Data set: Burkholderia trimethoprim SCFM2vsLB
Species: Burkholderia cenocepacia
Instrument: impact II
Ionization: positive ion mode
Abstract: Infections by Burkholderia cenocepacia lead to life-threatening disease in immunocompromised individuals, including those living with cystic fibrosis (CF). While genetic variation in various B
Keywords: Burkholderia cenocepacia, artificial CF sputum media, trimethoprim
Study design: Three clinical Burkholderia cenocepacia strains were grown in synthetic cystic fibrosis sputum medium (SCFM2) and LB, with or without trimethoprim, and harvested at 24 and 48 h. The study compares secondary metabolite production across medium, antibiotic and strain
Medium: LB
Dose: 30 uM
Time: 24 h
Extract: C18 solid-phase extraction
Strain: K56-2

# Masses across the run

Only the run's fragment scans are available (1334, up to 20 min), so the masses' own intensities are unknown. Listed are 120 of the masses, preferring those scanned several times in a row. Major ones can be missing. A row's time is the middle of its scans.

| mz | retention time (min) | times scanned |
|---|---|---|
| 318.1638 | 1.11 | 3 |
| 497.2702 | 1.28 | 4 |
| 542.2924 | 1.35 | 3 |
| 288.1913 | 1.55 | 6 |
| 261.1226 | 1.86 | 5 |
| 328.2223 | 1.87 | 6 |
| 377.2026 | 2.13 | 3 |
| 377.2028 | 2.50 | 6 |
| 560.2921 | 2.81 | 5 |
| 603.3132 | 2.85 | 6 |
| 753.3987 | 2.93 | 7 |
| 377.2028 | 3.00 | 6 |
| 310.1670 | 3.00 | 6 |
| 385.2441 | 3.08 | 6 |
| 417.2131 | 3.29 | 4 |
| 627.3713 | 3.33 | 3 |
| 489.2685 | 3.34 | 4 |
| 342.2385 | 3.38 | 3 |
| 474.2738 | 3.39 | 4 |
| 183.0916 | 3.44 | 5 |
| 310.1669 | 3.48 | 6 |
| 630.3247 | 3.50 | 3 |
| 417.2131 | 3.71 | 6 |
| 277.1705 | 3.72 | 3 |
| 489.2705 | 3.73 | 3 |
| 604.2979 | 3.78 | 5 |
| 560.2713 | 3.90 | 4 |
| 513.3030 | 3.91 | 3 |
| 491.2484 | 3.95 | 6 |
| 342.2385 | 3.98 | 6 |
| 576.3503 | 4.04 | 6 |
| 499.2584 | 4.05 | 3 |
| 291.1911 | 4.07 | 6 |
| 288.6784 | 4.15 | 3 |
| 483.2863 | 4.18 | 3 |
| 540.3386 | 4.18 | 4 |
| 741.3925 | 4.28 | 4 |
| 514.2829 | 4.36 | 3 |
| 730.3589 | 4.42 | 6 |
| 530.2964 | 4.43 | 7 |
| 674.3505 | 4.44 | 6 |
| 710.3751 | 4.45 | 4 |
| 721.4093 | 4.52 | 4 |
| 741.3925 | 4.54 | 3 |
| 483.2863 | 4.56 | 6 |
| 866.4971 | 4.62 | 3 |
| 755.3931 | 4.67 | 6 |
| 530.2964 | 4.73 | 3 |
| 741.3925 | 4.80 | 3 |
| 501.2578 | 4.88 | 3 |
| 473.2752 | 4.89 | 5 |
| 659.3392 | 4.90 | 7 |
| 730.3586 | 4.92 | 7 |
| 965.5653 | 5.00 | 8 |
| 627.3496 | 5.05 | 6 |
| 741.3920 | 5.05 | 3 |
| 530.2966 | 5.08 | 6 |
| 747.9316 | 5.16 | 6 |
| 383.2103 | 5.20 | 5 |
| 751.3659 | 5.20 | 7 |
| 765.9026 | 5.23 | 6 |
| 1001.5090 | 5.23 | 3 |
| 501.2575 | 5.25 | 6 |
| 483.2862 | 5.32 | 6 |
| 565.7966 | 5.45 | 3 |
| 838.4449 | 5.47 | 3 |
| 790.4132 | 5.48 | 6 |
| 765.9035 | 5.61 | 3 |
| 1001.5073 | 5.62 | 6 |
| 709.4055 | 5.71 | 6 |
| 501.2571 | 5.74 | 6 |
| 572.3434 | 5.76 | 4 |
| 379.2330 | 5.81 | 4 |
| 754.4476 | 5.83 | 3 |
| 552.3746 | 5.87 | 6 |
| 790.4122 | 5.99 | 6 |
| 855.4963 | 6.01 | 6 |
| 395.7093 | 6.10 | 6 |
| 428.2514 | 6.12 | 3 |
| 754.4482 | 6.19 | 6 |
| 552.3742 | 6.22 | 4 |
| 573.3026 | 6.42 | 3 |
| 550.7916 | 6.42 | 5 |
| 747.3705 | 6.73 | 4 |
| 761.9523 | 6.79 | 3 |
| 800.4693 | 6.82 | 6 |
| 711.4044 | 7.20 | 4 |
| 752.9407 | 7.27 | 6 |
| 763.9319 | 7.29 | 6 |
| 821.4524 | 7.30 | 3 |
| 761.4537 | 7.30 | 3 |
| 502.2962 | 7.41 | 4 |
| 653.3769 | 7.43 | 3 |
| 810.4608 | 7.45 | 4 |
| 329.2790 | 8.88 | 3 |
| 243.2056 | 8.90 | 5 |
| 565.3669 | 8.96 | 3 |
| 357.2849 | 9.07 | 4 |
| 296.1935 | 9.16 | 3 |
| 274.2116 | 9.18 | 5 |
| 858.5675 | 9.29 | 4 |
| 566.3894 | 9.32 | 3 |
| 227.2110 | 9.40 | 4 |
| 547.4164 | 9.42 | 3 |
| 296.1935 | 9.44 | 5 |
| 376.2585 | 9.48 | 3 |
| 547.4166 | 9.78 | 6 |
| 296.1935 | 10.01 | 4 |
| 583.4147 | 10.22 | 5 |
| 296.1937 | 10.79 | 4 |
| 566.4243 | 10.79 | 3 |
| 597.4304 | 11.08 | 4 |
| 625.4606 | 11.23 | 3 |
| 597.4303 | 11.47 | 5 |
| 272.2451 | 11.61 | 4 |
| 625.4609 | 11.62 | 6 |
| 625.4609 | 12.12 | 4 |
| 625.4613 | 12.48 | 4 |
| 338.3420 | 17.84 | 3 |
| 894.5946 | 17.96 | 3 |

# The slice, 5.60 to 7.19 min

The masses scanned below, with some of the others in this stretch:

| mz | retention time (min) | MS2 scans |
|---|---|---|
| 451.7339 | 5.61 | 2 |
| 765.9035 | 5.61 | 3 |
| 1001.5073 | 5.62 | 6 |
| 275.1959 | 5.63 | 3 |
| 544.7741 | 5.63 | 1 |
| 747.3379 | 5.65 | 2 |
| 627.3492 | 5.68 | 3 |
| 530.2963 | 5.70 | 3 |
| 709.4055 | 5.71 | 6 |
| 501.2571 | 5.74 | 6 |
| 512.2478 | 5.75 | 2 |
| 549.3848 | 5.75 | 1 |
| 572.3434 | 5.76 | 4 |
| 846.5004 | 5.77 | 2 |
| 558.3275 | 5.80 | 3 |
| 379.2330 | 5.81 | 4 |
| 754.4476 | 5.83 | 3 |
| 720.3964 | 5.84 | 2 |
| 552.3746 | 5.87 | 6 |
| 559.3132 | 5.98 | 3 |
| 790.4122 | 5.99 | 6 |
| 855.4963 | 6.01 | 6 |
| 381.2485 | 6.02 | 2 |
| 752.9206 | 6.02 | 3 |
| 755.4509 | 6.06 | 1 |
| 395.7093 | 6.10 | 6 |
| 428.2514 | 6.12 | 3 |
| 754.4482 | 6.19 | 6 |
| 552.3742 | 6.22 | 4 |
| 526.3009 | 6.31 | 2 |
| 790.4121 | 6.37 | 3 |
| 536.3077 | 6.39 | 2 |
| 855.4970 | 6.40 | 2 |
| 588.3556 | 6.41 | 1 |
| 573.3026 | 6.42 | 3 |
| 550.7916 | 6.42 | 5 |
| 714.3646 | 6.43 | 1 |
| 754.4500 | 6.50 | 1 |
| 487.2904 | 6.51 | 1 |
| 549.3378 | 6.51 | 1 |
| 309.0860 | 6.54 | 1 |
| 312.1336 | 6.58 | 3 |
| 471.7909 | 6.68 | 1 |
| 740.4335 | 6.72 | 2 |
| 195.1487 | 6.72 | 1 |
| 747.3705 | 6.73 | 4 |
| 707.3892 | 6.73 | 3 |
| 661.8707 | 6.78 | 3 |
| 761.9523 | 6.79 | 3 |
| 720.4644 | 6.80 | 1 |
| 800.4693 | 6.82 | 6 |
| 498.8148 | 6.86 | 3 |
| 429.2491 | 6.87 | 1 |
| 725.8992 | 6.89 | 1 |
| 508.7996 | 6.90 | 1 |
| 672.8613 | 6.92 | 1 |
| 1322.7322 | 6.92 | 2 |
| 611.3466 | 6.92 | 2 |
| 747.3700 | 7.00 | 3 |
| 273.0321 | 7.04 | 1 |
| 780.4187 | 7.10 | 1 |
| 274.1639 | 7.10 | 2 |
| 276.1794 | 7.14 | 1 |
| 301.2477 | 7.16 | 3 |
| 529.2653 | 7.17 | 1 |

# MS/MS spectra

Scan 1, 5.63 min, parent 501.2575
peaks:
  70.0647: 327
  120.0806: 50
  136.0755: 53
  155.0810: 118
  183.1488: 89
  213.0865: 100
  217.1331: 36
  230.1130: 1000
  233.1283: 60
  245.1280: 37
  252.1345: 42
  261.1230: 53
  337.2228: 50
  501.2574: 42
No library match. Formula: undetermined. By mass alone: 155.0810 C7H11N2O2+, 136.0755 C8H10NO+, 70.0647 C4H8N+. Possible markers: 70.0647 (proline immonium).

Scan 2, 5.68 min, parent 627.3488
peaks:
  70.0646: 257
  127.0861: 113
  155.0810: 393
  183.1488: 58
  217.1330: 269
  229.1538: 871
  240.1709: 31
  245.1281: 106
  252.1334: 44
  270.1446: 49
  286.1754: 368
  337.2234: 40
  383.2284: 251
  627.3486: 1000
[M+H]+ of C32H46N6O7; probably Isoleucine, L-prolyl-phenylalanyl-prolylglycyl-prolyl-, CCC(C)C(NC(=O)C1CCCN1C(=O)CNC(=O)C1CCCN1C(=O)C(Cc1ccccc1)NC(=O)C1CCCN1)C(=O)O or a near isomer. (p = 0.71).
Annotated peaks: m/z 627.3486 C32H47N6O7+ (precursor) | m/z 383.2284 C18H31N4O5+ | m/z 337.2234 C17H29N4O3+ | m/z 286.1754 C13H24N3O4+ | m/z 270.1446 C12H20N3O4+ | m/z 252.1334 C12H18N3O3+ | m/z 245.1281 C14H17N2O2+ | m/z 229.1538 C11H21N2O3+ | m/z 217.1330 C13H17N2O+ | m/z 183.1488 C10H19N2O+ | m/z 155.0810 C7H11N2O2+ | m/z 127.0861 C6H11N2O+ | m/z 70.0646 C4H8N+

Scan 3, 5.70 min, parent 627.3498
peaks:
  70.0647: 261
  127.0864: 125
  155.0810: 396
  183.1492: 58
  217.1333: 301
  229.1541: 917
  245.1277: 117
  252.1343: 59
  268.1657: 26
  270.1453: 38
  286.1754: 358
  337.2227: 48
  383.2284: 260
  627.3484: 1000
[M+H]+ of C32H46N6O7; probably Isoleucine, L-prolyl-phenylalanyl-prolylglycyl-prolyl-, CCC(C)C(NC(=O)C1CCCN1C(=O)CNC(=O)C1CCCN1C(=O)C(Cc1ccccc1)NC(=O)C1CCCN1)C(=O)O or a near isomer. (p = 0.71).
Annotated peaks: m/z 627.3484 C32H47N6O7+ (precursor) | m/z 383.2284 C18H31N4O5+ | m/z 286.1754 C13H24N3O4+ | m/z 270.1453 C12H20N3O4+ | m/z 252.1343 C12H18N3O3+ | m/z 245.1277 C14H17N2O2+ | m/z 229.1541 C11H21N2O3+ | m/z 217.1333 C13H17N2O+ | m/z 183.1492 C10H19N2O+ | m/z 155.0810 C7H11N2O2+ | m/z 127.0864 C6H11N2O+ | m/z 70.0647 C4H8N+

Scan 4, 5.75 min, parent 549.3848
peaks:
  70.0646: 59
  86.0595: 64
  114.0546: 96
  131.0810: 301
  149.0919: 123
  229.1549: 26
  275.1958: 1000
Ion formula C26H53N4O8+; adduct and structure open. (p = 0.98). Class: Carboxylic acids and derivatives.
Annotated peaks: m/z 275.1958 C13H27N2O4+ | m/z 149.0919 C5H13N2O3+ | m/z 131.0810 C5H11N2O2+ | m/z 114.0546 C5H8NO2+ | m/z 86.0595 C4H8NO+ | m/z 70.0646 C4H8N+

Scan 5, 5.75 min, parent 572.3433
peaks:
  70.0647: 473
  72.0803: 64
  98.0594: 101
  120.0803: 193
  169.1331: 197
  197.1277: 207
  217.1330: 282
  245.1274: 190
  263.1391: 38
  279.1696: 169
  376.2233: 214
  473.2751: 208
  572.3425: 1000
[M+H]+ of C30H45N5O6; a weak lead is CC(C)CC(NC(=O)C(Cc1ccccc1)NC(=O)C1CCCN1C(=O)C1CCCN1C(=O)C(N)C(C)C)C(=O)O or something close to it. (p = 0.61). Class: Polypeptides.
Annotated peaks: m/z 572.3425 C30H46N5O6+ (precursor) | m/z 473.2751 C25H37N4O5+ (loss of C5H9NO) | m/z 376.2233 C20H30N3O4+ (loss of C10H16N2O2) | m/z 279.1696 C15H23N2O3+ | m/z 263.1391 C14H19N2O3+ | m/z 245.1274 C14H17N2O2+ | m/z 217.1330 C13H17N2O+ | m/z 197.1277 C10H17N2O2+ | m/z 169.1331 C9H17N2O+ | m/z 120.0803 C8H10N+ | m/z 98.0594 C5H8NO+ | m/z 72.0803 C4H10N+ | m/z 70.0647 C4H8N+

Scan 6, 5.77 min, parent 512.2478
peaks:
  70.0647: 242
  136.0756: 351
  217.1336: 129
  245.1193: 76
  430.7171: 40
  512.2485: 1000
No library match. Formula: undetermined. By mass alone: 136.0756 C8H10NO+, 70.0647 C4H8N+. Possible markers: 136.0756 (tyrosine immonium), 70.0647 (proline immonium).

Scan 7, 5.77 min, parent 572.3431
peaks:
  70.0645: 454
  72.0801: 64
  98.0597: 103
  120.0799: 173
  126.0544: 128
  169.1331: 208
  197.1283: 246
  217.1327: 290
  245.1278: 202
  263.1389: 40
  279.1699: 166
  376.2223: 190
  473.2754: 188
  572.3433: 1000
[M+H]+ of C30H45N5O6; a weak lead is CC(C)CC(NC(=O)C(Cc1ccccc1)NC(=O)C1CCCN1C(=O)C1CCCN1C(=O)C(N)C(C)C)C(=O)O or something close to it. (p = 0.61). Class: Polypeptides.
Annotated peaks: m/z 572.3433 C30H46N5O6+ (precursor) | m/z 473.2754 C25H37N4O5+ (loss of C5H9NO) | m/z 376.2223 C20H30N3O4+ (loss of C10H16N2O2) | m/z 279.1699 C15H23N2O3+ | m/z 263.1389 C14H19N2O3+ | m/z 245.1278 C14H17N2O2+ | m/z 217.1327 C13H17N2O+ | m/z 197.1283 C10H17N2O2+ | m/z 169.1331 C9H17N2O+ | m/z 126.0544 C6H8NO2+ | m/z 120.0799 C8H10N+ | m/z 98.0597 C5H8NO+ | m/z 72.0801 C4H10N+ | m/z 70.0645 C4H8N+

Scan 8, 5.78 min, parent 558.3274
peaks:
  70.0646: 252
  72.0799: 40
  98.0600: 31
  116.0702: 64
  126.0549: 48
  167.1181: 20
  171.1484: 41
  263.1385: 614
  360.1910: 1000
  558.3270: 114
C29H44N5O6+; most likely C29H43N5O6 as [M+H]+. No structure assigned. (p = 0.98).
Candidates for C29H43N5O6 [M+H]+, with the chance of each: 0.55 CC(C)C(N)C(=O)NC(C(=O)N1CCCC1C(=O)N1CCCC1C(=O)NC(Cc1ccccc1)C(=O)O)C(C)C | 0.45 not listed
Annotated peaks: m/z 558.3270 C29H44N5O6+ (precursor) | m/z 360.1910 C19H26N3O4+ (loss of C10H18N2O2) | m/z 263.1385 C14H19N2O3+ | m/z 171.1484 C9H19N2O+ | m/z 126.0549 C6H8NO2+ | m/z 116.0702 C5H10NO2+ | m/z 72.0799 C4H10N+ | m/z 70.0646 C4H8N+

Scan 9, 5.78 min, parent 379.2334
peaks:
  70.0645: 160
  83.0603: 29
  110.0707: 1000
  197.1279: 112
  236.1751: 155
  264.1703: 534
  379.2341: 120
C19H31N4O4+; most likely C19H30N4O4 as [M+H]+. No structure assigned. (p = 0.83).
Candidates for C19H30N4O4 [M+H]+, with the chance of each: 0.19 CCCCCCCC(=O)NC(Cc1cnc[nH]1)C(=O)N1CCCC1C(=O)O (in silico) | 0.81 not listed
Annotated peaks: m/z 379.2341 C19H31N4O4+ (precursor) | m/z 264.1703 C14H22N3O2+ (loss of C5H9NO2) | m/z 236.1751 C13H22N3O+ (loss of C6H9NO3) | m/z 197.1279 C10H17N2O2+ (loss of C9H14N2O2) | m/z 110.0707 C5H8N3+ | m/z 70.0645 C4H8N+

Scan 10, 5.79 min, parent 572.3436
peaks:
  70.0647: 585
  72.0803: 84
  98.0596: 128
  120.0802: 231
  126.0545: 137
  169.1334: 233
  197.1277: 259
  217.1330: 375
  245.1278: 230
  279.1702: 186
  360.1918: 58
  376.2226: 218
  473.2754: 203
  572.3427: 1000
[M+H]+ of C30H45N5O6; a weak lead is CC(C)CC(NC(=O)C(Cc1ccccc1)NC(=O)C1CCCN1C(=O)C1CCCN1C(=O)C(N)C(C)C)C(=O)O or something close to it. (p = 0.62).
Annotated peaks: m/z 572.3427 C30H46N5O6+ (precursor) | m/z 473.2754 C25H37N4O5+ (loss of C5H9NO) | m/z 376.2226 C20H30N3O4+ (loss of C10H16N2O2) | m/z 360.1918 C19H26N3O4+ | m/z 279.1702 C15H23N2O3+ | m/z 245.1278 C14H17N2O2+ | m/z 217.1330 C13H17N2O+ | m/z 197.1277 C10H17N2O2+ | m/z 169.1334 C9H17N2O+ | m/z 126.0545 C6H8NO2+ | m/z 120.0802 C8H10N+ | m/z 98.0596 C5H8NO+ | m/z 72.0803 C4H10N+ | m/z 70.0647 C4H8N+

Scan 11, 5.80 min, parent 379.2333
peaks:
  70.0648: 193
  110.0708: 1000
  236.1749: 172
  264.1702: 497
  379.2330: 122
C19H31N4O4+; most likely C19H30N4O4 as [M+H]+. No structure assigned. (p = 0.82).
Candidates for C19H30N4O4 [M+H]+, with the chance of each: 0.19 CCCCCCCC(=O)NC(Cc1cnc[nH]1)C(=O)N1CCCC1C(=O)O (in silico) | 0.81 not listed
Annotated peaks: m/z 379.2330 C19H31N4O4+ (precursor) | m/z 264.1702 C14H22N3O2+ (loss of C5H9NO2) | m/z 236.1749 C13H22N3O+ (loss of C6H9NO3) | m/z 110.0708 C5H8N3+ | m/z 70.0648 C4H8N+

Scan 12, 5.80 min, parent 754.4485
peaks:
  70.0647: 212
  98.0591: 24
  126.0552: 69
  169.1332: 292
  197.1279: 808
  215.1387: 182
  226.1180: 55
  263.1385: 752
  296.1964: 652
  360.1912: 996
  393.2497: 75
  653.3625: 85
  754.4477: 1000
C39H60N7O8+; most likely C39H59N7O8 as [M+H]+. No structure assigned. (p = 0.90).
Candidates for C39H59N7O8 [M+H]+, with the chance of each: 0.12 CC(C)C(N)C(=O)N1CCCC1C(=O)NC(C(=O)NC(C(=O)N1CCCC1C(=O)N1CCCC1C(=O)NC(Cc1ccccc1)C(=O)O)C(C)C)C(C)C (in silico) | 0.88 not listed
Annotated peaks: m/z 754.4477 C39H60N7O8+ (precursor) | m/z 653.3625 C34H49N6O7+ (loss of C5H11NO) | m/z 393.2497 C20H33N4O4+ | m/z 360.1912 C19H26N3O4+ | m/z 296.1964 C15H26N3O3+ | m/z 263.1385 C14H19N2O3+ | m/z 226.1180 C10H16N3O3+ | m/z 215.1387 C10H19N2O3+ | m/z 197.1279 C10H17N2O2+ | m/z 169.1332 C9H17N2O+ | m/z 126.0552 C6H8NO2+ | m/z 70.0647 C4H8N+

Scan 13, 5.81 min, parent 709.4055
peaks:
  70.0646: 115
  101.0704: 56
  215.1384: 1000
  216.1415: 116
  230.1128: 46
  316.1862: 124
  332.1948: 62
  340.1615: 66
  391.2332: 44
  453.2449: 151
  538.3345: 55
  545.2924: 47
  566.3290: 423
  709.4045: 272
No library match. Formula: undetermined. By mass alone: 101.0704 C4H9N2O+, 70.0646 C4H8N+.

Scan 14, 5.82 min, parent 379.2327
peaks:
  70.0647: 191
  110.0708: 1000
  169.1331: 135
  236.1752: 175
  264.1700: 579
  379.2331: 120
C19H31N4O4+; most likely C19H30N4O4 as [M+H]+. No structure assigned. (p = 0.83).
Candidates for C19H30N4O4 [M+H]+, with the chance of each: 0.19 CCCCCCCC(=O)NC(Cc1cnc[nH]1)C(=O)N1CCCC1C(=O)O (in silico) | 0.81 not listed
Annotated peaks: m/z 379.2331 C19H31N4O4+ (precursor) | m/z 264.1700 C14H22N3O2+ (loss of C5H9NO2) | m/z 236.1752 C13H22N3O+ (loss of C6H9NO3) | m/z 169.1331 C9H17N2O+ | m/z 110.0708 C5H8N3+ | m/z 70.0647 C4H8N+

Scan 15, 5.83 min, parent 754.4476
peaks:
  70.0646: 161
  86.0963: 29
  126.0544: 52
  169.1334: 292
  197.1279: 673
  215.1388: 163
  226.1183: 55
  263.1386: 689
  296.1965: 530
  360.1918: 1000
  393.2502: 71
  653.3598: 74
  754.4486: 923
C39H60N7O8+; most likely C39H59N7O8 as [M+H]+. No structure assigned. (p = 0.90).
Candidates for C39H59N7O8 [M+H]+, with the chance of each: 0.12 CC(C)C(N)C(=O)N1CCCC1C(=O)NC(C(=O)NC(C(=O)N1CCCC1C(=O)N1CCCC1C(=O)NC(Cc1ccccc1)C(=O)O)C(C)C)C(C)C (in silico) | 0.88 not listed
Annotated peaks: m/z 754.4486 C39H60N7O8+ (precursor) | m/z 393.2502 C20H33N4O4+ | m/z 296.1965 C15H26N3O3+ | m/z 263.1386 C14H19N2O3+ | m/z 226.1183 C10H16N3O3+ | m/z 215.1388 C10H19N2O3+ | m/z 197.1279 C10H17N2O2+ | m/z 169.1334 C9H17N2O+ | m/z 126.0544 C6H8NO2+ | m/z 70.0646 C4H8N+

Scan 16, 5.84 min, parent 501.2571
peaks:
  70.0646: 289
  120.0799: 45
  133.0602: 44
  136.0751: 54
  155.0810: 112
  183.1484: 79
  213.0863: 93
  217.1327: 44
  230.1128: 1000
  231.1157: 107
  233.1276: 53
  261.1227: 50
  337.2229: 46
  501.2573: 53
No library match. Formula: undetermined. By mass alone: 155.0810 C7H11N2O2+, 70.0646 C4H8N+. Possible markers: 70.0646 (proline immonium).

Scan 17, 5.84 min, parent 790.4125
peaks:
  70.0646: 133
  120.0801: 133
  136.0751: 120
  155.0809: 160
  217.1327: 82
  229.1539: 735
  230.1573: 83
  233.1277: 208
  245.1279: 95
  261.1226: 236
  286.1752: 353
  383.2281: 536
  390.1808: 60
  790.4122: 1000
[M+H]+ of C41H55N7O9; probably CCC(C)C(NC(=O)C1CCCN1C(=O)CNC(=O)C1CCCN1C(=O)C(Cc1ccccc1)NC(=O)C1CCCN1C(=O)C(N)Cc1ccc(O)cc1)C(=O)O or a near isomer. (p = 0.73).
Annotated peaks: m/z 790.4122 C41H56N7O9+ (precursor) | m/z 390.1808 C23H24N3O3+ | m/z 286.1752 C13H24N3O4+ | m/z 261.1226 C14H17N2O3+ | m/z 245.1279 C14H17N2O2+ | m/z 233.1277 C13H17N2O2+ | m/z 229.1539 C11H21N2O3+ | m/z 217.1327 C13H17N2O+ | m/z 155.0809 C7H11N2O2+ | m/z 136.0751 C8H10NO+ | m/z 120.0801 C8H10N+ | m/z 70.0646 C4H8N+

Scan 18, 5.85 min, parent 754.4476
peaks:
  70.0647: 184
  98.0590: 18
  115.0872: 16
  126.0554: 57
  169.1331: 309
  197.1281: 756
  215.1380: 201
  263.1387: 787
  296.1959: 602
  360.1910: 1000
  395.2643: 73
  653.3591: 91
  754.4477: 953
C39H60N7O8+; most likely C39H59N7O8 as [M+H]+. No structure assigned. (p = 0.89). Class: Polypeptides.
Candidates for C39H59N7O8 [M+H]+, with the chance of each: 0.12 CC(C)C(N)C(=O)N1CCCC1C(=O)NC(C(=O)NC(C(=O)N1CCCC1C(=O)N1CCCC1C(=O)NC(Cc1ccccc1)C(=O)O)C(C)C)C(C)C (in silico) | 0.88 not listed
Annotated peaks: m/z 754.4477 C39H60N7O8+ (precursor) | m/z 360.1910 C19H26N3O4+ | m/z 296.1959 C15H26N3O3+ | m/z 263.1387 C14H19N2O3+ | m/z 215.1380 C10H19N2O3+ | m/z 197.1281 C10H17N2O2+ | m/z 169.1331 C9H17N2O+ | m/z 126.0554 C6H8NO2+ | m/z 70.0647 C4H8N+

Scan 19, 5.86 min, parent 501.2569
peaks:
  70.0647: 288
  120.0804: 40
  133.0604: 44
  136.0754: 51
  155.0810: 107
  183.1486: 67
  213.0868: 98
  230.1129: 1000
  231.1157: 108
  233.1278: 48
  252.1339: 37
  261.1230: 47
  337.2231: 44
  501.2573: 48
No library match. Formula: undetermined. By mass alone: 155.0810 C7H11N2O2+, 136.0754 C8H10NO+, 70.0647 C4H8N+. Possible markers: 70.0647 (proline immonium).

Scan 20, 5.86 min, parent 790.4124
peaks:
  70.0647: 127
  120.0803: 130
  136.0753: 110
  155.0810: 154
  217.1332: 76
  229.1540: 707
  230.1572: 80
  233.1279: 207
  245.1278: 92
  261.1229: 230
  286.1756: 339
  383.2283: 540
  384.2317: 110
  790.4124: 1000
[M+H]+ of C41H55N7O9; probably CCC(C)C(NC(=O)C1CCCN1C(=O)CNC(=O)C1CCCN1C(=O)C(Cc1ccccc1)NC(=O)C1CCCN1C(=O)C(N)Cc1ccc(O)cc1)C(=O)O or a near isomer. (p = 0.73).
Annotated peaks: m/z 790.4124 C41H56N7O9+ (precursor) | m/z 286.1756 C13H24N3O4+ | m/z 261.1229 C14H17N2O3+ | m/z 245.1278 C14H17N2O2+ | m/z 233.1279 C13H17N2O2+ | m/z 229.1540 C11H21N2O3+ | m/z 217.1332 C13H17N2O+ | m/z 155.0810 C7H11N2O2+ | m/z 136.0753 C8H10NO+ | m/z 120.0803 C8H10N+ | m/z 70.0647 C4H8N+

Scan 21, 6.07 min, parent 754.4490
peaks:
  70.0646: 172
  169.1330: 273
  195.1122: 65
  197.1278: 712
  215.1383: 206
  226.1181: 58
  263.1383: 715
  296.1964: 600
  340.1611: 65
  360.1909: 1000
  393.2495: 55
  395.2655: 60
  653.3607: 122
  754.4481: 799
C39H60N7O8+; most likely C39H59N7O8 as [M+H]+. No structure assigned. (p = 0.90).
Candidates for C39H59N7O8 [M+H]+, with the chance of each: 0.12 CC(C)C(N)C(=O)N1CCCC1C(=O)NC(C(=O)NC(C(=O)N1CCCC1C(=O)N1CCCC1C(=O)NC(Cc1ccccc1)C(=O)O)C(C)C)C(C)C (in silico) | 0.88 not listed
Annotated peaks: m/z 754.4481 C39H60N7O8+ (precursor) | m/z 395.2655 C20H35N4O4+ | m/z 393.2495 C20H33N4O4+ | m/z 360.1909 C19H26N3O4+ | m/z 340.1611 C14H22N5O5+ | m/z 296.1964 C15H26N3O3+ | m/z 263.1383 C14H19N2O3+ | m/z 226.1181 C10H16N3O3+ | m/z 215.1383 C10H19N2O3+ | m/z 197.1278 C10H17N2O2+ | m/z 195.1122 C10H15N2O2+ | m/z 169.1330 C9H17N2O+ | m/z 70.0646 C4H8N+

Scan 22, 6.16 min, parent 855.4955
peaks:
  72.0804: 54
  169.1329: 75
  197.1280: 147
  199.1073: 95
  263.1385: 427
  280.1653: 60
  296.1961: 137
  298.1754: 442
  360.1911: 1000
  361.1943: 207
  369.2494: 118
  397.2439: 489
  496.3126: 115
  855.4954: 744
C43H67N8O10+; most likely C43H66N8O10 as [M+H]+. No structure assigned. (p = 0.97).
Candidates for C43H66N8O10 [M+H]+, with the chance of each: 0.46 CC(C)C(NC(=O)C(NC(=O)C1CCCN1C(=O)C(N)C(C)O)C(C)C)C(=O)NC(C(=O)N1CCCC1C(=O)N1CCCC1C(=O)NC(Cc1ccccc1)C(=O)O)C(C)C | 0.54 not listed
Annotated peaks: m/z 855.4954 C43H67N8O10+ (precursor) | m/z 360.1911 C19H26N3O4+ | m/z 298.1754 C14H24N3O4+ | m/z 296.1961 C15H26N3O3+ | m/z 280.1653 C14H22N3O3+ | m/z 263.1385 C14H19N2O3+ | m/z 199.1073 C9H15N2O3+ | m/z 197.1280 C10H17N2O2+ | m/z 169.1329 C9H17N2O+ | m/z 72.0804 C4H10N+

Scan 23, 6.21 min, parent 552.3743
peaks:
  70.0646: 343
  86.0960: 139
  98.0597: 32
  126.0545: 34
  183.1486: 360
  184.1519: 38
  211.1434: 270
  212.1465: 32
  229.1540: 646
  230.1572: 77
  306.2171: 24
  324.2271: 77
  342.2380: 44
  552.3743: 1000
C28H50N5O6+; most likely C28H49N5O6 as [M+H]+. No structure assigned. (p = 0.97). Class: Carboxylic acids and derivatives.
Candidates for C28H49N5O6 [M+H]+, with the chance of each: 0.33 CC(C)CC(N)C(=O)N1CCCC1C(=O)NC(CC(C)C)C(=O)N1CCCC1C(=O)NC(CC(C)C)C(=O)O | 0.10 CCC(C)C(N)C(=O)N1CCCC1C(=O)NC(C(=O)N1CCCC1C(=O)NC(C(=O)O)C(C)CC)C(C)CC (in silico) | 0.57 not listed
Annotated peaks: m/z 552.3743 C28H50N5O6+ (precursor) | m/z 342.2380 C17H32N3O4+ | m/z 324.2271 C17H30N3O3+ | m/z 229.1540 C11H21N2O3+ | m/z 211.1434 C11H19N2O2+ | m/z 183.1486 C10H19N2O+ | m/z 126.0545 C6H8NO2+ | m/z 98.0597 C5H8NO+ | m/z 86.0960 C5H12N+ | m/z 70.0646 C4H8N+

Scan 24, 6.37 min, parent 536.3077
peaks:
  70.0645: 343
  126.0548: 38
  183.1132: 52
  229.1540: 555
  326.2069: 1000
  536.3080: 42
C26H42N5O7+; most likely C26H41N5O7 as [M+H]+. No structure assigned. (p = 1.00). Class: Polypeptides.
Candidates for C26H41N5O7 [M+H]+, with the chance of each: 0.08 CC(C)CC(NC(=O)C1CCCN1C(=O)C1CCCN1C(=O)C(NC(=O)C1CCC(=O)N1)C(C)C)C(=O)O (in silico) | 0.05 CCC(C)C(NC(=O)C1CCCN1C(=O)C1CCCN1C(=O)C(NC(=O)C1CCC(=O)N1)C(C)C)C(=O)O (in silico) | 0.87 not listed
Annotated peaks: m/z 536.3080 C26H42N5O7+ (precursor) | m/z 326.2069 C16H28N3O4+ | m/z 229.1540 C11H21N2O3+ | m/z 183.1132 C9H15N2O2+ | m/z 70.0645 C4H8N+

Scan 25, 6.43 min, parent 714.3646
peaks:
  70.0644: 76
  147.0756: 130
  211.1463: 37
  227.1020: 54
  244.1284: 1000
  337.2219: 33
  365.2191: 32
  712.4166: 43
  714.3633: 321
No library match. Formula: undetermined. By mass alone: 147.0756 C5H11N2O3+, 70.0644 C4H8N+.

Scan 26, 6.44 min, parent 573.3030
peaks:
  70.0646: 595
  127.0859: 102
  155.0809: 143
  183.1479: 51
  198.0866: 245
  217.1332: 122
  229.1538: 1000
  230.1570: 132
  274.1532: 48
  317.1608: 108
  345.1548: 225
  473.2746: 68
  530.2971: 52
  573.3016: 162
C28H41N6O7+; most likely C28H40N6O7 as [M+H]+. No structure assigned. (p = 0.97).
Annotated peaks: m/z 573.3016 C28H41N6O7+ (precursor) | m/z 530.2971 C27H40N5O6+ (loss of HNCO) | m/z 473.2746 C25H37N4O5+ (loss of C3H4N2O2) | m/z 345.1548 C17H21N4O4+ | m/z 317.1608 C16H21N4O3+ | m/z 229.1538 C11H21N2O3+ | m/z 217.1332 C13H17N2O+ | m/z 198.0866 C8H12N3O3+ | m/z 155.0809 C7H11N2O2+ | m/z 127.0859 C6H11N2O+ | m/z 70.0646 C4H8N+

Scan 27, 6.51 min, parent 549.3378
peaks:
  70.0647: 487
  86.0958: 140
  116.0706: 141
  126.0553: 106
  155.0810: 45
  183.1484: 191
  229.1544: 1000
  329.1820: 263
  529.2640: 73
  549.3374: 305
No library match. Tentative formulas, best first: C26H49N2O10+, score 0.14. By mass alone: 126.0553 C6H8NO2+, 116.0706 C5H10NO2+, 86.0958 C5H12N+, 70.0647 C4H8N+. Possible markers: 70.0647 (proline immonium).

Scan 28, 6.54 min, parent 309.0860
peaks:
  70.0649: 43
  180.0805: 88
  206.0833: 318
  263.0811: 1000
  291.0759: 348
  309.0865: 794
C17H13N2O4+; most likely C17H12N2O4 as [M+H]+. No structure assigned. (p = 0.90).
Candidates for C17H12N2O4 [M+H]+, with the chance of each: 0.40 Flazin, O=C(O)c1cc2c([nH]c3ccccc32)c(-c2ccc(CO)o2)n1 | 0.20 Chaetominedione, O=c1[nH]c(O)c2cc3ccccc3nc2c1-c1ccc(CO)o1 | 0.08 O=C(O)CN1C(=O)c2ccccc2N2C(=O)c3ccccc3C12 | 0.03 O=C1OCC2=C1C(c1ccccn1)c1cc3c(cc1N2)OCO3 | 0.29 not listed
Annotated peaks: m/z 309.0865 C17H13N2O4+ (precursor) | m/z 291.0759 C17H11N2O3+ (loss of H2O) | m/z 263.0811 C16H11N2O2+ (loss of CH2O2) | m/z 206.0833 C14H10N2+• | m/z 180.0805 C13H10N+ (loss of C4H3NO4)

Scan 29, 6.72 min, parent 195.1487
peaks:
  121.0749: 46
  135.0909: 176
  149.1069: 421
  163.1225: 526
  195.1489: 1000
Ion formula C11H19N2O+; adduct and structure open. (p = 0.99).
Annotated peaks: m/z 195.1489 C11H19N2O+ (precursor) | m/z 163.1225 C10H15N2+ (loss of CH4O) | m/z 149.1069 C9H13N2+ (loss of C2H6O) | m/z 135.0909 C8H11N2+ (loss of C3H8O) | m/z 121.0749 C7H9N2+ (loss of C4H10O)

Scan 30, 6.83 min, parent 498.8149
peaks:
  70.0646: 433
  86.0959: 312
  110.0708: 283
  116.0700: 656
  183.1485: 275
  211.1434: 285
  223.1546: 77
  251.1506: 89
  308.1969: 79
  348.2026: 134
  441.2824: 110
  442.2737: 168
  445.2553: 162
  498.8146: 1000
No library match. Formula: undetermined. By mass alone: 116.0700 C5H10NO2+, 110.0708 C5H8N3+, 86.0959 C5H12N+, 70.0646 C4H8N+. Possible markers: 110.0708 (histidine immonium), 86.0959 (leucine or isoleucine immonium), 70.0646 (proline immonium).

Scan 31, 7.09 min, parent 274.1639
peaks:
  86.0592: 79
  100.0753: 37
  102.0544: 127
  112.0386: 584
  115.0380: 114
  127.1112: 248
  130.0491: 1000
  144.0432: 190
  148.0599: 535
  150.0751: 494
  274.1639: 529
C13H24NO5+; most likely C13H23NO5 as [M+H]+. No structure assigned. (p = 0.99).
Candidates for C13H23NO5 [M+H]+, with the chance of each: 0.34 Glu-C8:0, CCCCCCCC(=O)NC(CCC(=O)O)C(=O)O | 0.66 not listed
Annotated peaks: m/z 274.1639 C13H24NO5+ (precursor) | m/z 150.0751 C5H12NO4+ (loss of C8H12O) | m/z 148.0599 C5H10NO4+ (loss of C8H14O) | m/z 144.0432 C9H6NO+ | m/z 130.0491 C5H8NO3+ (loss of C8H16O2) | m/z 127.1112 C8H15O+ (loss of C5H9NO4) | m/z 115.0380 C5H7O3+ (loss of C8H17NO2) | m/z 112.0386 C5H6NO2+ (loss of C8H18O3) | m/z 102.0544 C4H8NO2+ (loss of C9H16O3) | m/z 86.0592 C4H8NO+ (loss of C9H16O4)

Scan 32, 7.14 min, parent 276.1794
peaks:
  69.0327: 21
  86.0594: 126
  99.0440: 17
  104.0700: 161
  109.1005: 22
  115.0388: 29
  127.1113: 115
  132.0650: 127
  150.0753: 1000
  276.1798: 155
Best ion formula, uncertain: C13H26NO5+. (p = 0.82).
Annotated peaks: m/z 276.1798 C13H26NO5+ (precursor) | m/z 150.0753 C5H12NO4+ (loss of C8H14O) | m/z 132.0650 C5H10NO3+ (loss of C8H16O2) | m/z 127.1113 C8H15O+ (loss of C5H11NO4) | m/z 104.0700 C4H10NO2+ (loss of C9H16O3) | m/z 86.0594 C4H8NO+ (loss of C9H18O4)

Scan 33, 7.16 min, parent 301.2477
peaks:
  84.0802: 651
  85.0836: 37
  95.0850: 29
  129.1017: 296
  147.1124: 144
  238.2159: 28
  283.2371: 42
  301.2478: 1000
C16H32N2O3, [M+H]+: Lys-C10:0 or an isomer (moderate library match). CCCCCCCCCC(=O)NC(CCCCN)C(=O)O The spectrum does not separate it from C10:0 N-Acyl Lysine (CCCCCCCCCC(=O)NCCCCC(N)C(=O)O).
Annotated peaks: m/z 301.2478 C16H33N2O3+ (precursor) | m/z 283.2371 C16H31N2O2+ (loss of H2O) | m/z 238.2159 C15H28NO+ (loss of CH5NO2) | m/z 147.1124 C6H15N2O2+ (loss of C10H18O) | m/z 129.1017 C6H13N2O+ (loss of C10H20O2) | m/z 95.0850 C7H11+ | m/z 84.0802 C5H10N+

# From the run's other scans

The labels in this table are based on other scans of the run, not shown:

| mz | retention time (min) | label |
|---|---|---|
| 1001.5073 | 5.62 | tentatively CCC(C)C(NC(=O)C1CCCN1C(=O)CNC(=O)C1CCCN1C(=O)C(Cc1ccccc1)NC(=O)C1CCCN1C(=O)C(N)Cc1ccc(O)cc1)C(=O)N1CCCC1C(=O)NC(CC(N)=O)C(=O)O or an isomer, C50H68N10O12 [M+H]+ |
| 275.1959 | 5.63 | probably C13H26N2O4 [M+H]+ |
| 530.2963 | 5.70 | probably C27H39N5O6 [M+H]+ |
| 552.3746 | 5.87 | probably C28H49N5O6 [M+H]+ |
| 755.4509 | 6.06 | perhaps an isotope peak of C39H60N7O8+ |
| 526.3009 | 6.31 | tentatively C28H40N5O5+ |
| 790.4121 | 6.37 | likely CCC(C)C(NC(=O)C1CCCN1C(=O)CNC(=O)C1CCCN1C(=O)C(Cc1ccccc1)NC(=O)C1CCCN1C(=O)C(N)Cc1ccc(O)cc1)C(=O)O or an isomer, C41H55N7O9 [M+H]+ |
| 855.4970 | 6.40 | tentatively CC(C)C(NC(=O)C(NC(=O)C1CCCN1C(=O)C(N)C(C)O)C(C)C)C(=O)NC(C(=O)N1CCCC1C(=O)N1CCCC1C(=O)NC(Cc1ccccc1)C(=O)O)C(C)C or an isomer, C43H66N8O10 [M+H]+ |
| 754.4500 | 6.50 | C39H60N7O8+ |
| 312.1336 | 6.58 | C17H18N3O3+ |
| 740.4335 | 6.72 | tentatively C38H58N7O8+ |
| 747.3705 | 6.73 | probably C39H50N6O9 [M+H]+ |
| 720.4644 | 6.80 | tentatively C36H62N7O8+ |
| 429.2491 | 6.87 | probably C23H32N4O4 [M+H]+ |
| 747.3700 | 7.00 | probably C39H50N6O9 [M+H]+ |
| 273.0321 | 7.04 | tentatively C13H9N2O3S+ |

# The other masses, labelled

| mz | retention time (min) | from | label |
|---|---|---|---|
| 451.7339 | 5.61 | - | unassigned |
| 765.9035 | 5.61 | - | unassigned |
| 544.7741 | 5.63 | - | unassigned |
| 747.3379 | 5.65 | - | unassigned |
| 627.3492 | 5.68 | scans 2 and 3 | likely Isoleucine, L-prolyl-phenylalanyl-prolylglycyl-prolyl- or an isomer, C32H46N6O7 [M+H]+ |
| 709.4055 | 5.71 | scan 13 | unassigned |
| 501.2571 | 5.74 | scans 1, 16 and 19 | unassigned |
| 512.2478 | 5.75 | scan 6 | unassigned |
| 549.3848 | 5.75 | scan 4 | C26H53N4O8+ |
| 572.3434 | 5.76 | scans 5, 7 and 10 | tentatively CC(C)CC(NC(=O)C(Cc1ccccc1)NC(=O)C1CCCN1C(=O)C1CCCN1C(=O)C(N)C(C)C)C(=O)O or an isomer, C30H45N5O6 [M+H]+ |
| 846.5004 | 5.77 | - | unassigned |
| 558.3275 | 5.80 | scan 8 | probably C29H43N5O6 [M+H]+ |
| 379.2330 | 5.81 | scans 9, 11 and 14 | probably C19H30N4O4 [M+H]+ |
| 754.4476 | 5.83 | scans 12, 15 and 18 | probably C39H59N7O8 [M+H]+ |
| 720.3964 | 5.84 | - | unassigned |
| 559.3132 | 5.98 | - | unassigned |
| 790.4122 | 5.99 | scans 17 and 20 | likely CCC(C)C(NC(=O)C1CCCN1C(=O)CNC(=O)C1CCCN1C(=O)C(Cc1ccccc1)NC(=O)C1CCCN1C(=O)C(N)Cc1ccc(O)cc1)C(=O)O or an isomer, C41H55N7O9 [M+H]+ |
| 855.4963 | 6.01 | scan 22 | probably C43H66N8O10 [M+H]+ |
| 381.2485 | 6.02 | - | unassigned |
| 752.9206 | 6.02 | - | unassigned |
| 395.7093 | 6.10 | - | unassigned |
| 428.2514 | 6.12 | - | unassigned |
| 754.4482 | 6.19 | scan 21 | probably C39H59N7O8 [M+H]+ |
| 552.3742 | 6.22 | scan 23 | probably C28H49N5O6 [M+H]+ |
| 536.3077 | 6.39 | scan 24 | probably C26H41N5O7 [M+H]+ |
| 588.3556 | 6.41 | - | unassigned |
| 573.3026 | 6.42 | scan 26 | probably C28H40N6O7 [M+H]+ |
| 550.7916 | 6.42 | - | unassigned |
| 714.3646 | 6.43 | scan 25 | unassigned |
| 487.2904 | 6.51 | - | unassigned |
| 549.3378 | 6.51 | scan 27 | unassigned |
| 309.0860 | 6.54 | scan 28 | probably C17H12N2O4 [M+H]+ |
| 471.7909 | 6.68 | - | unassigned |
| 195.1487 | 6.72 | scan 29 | C11H19N2O+ |
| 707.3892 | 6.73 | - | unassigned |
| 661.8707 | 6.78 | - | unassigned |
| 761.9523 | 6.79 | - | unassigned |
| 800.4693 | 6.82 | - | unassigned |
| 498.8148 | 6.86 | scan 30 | unassigned |
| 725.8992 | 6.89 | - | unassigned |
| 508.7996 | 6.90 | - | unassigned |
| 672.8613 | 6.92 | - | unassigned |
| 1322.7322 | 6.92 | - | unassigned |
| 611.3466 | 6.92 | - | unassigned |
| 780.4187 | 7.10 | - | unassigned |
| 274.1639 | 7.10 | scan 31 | probably C13H23NO5 [M+H]+ |
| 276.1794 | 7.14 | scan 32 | tentatively C13H26NO5+ |
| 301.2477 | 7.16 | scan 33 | tentatively Lys-C10:0 or an isomer, C16H32N2O3 [M+H]+ |
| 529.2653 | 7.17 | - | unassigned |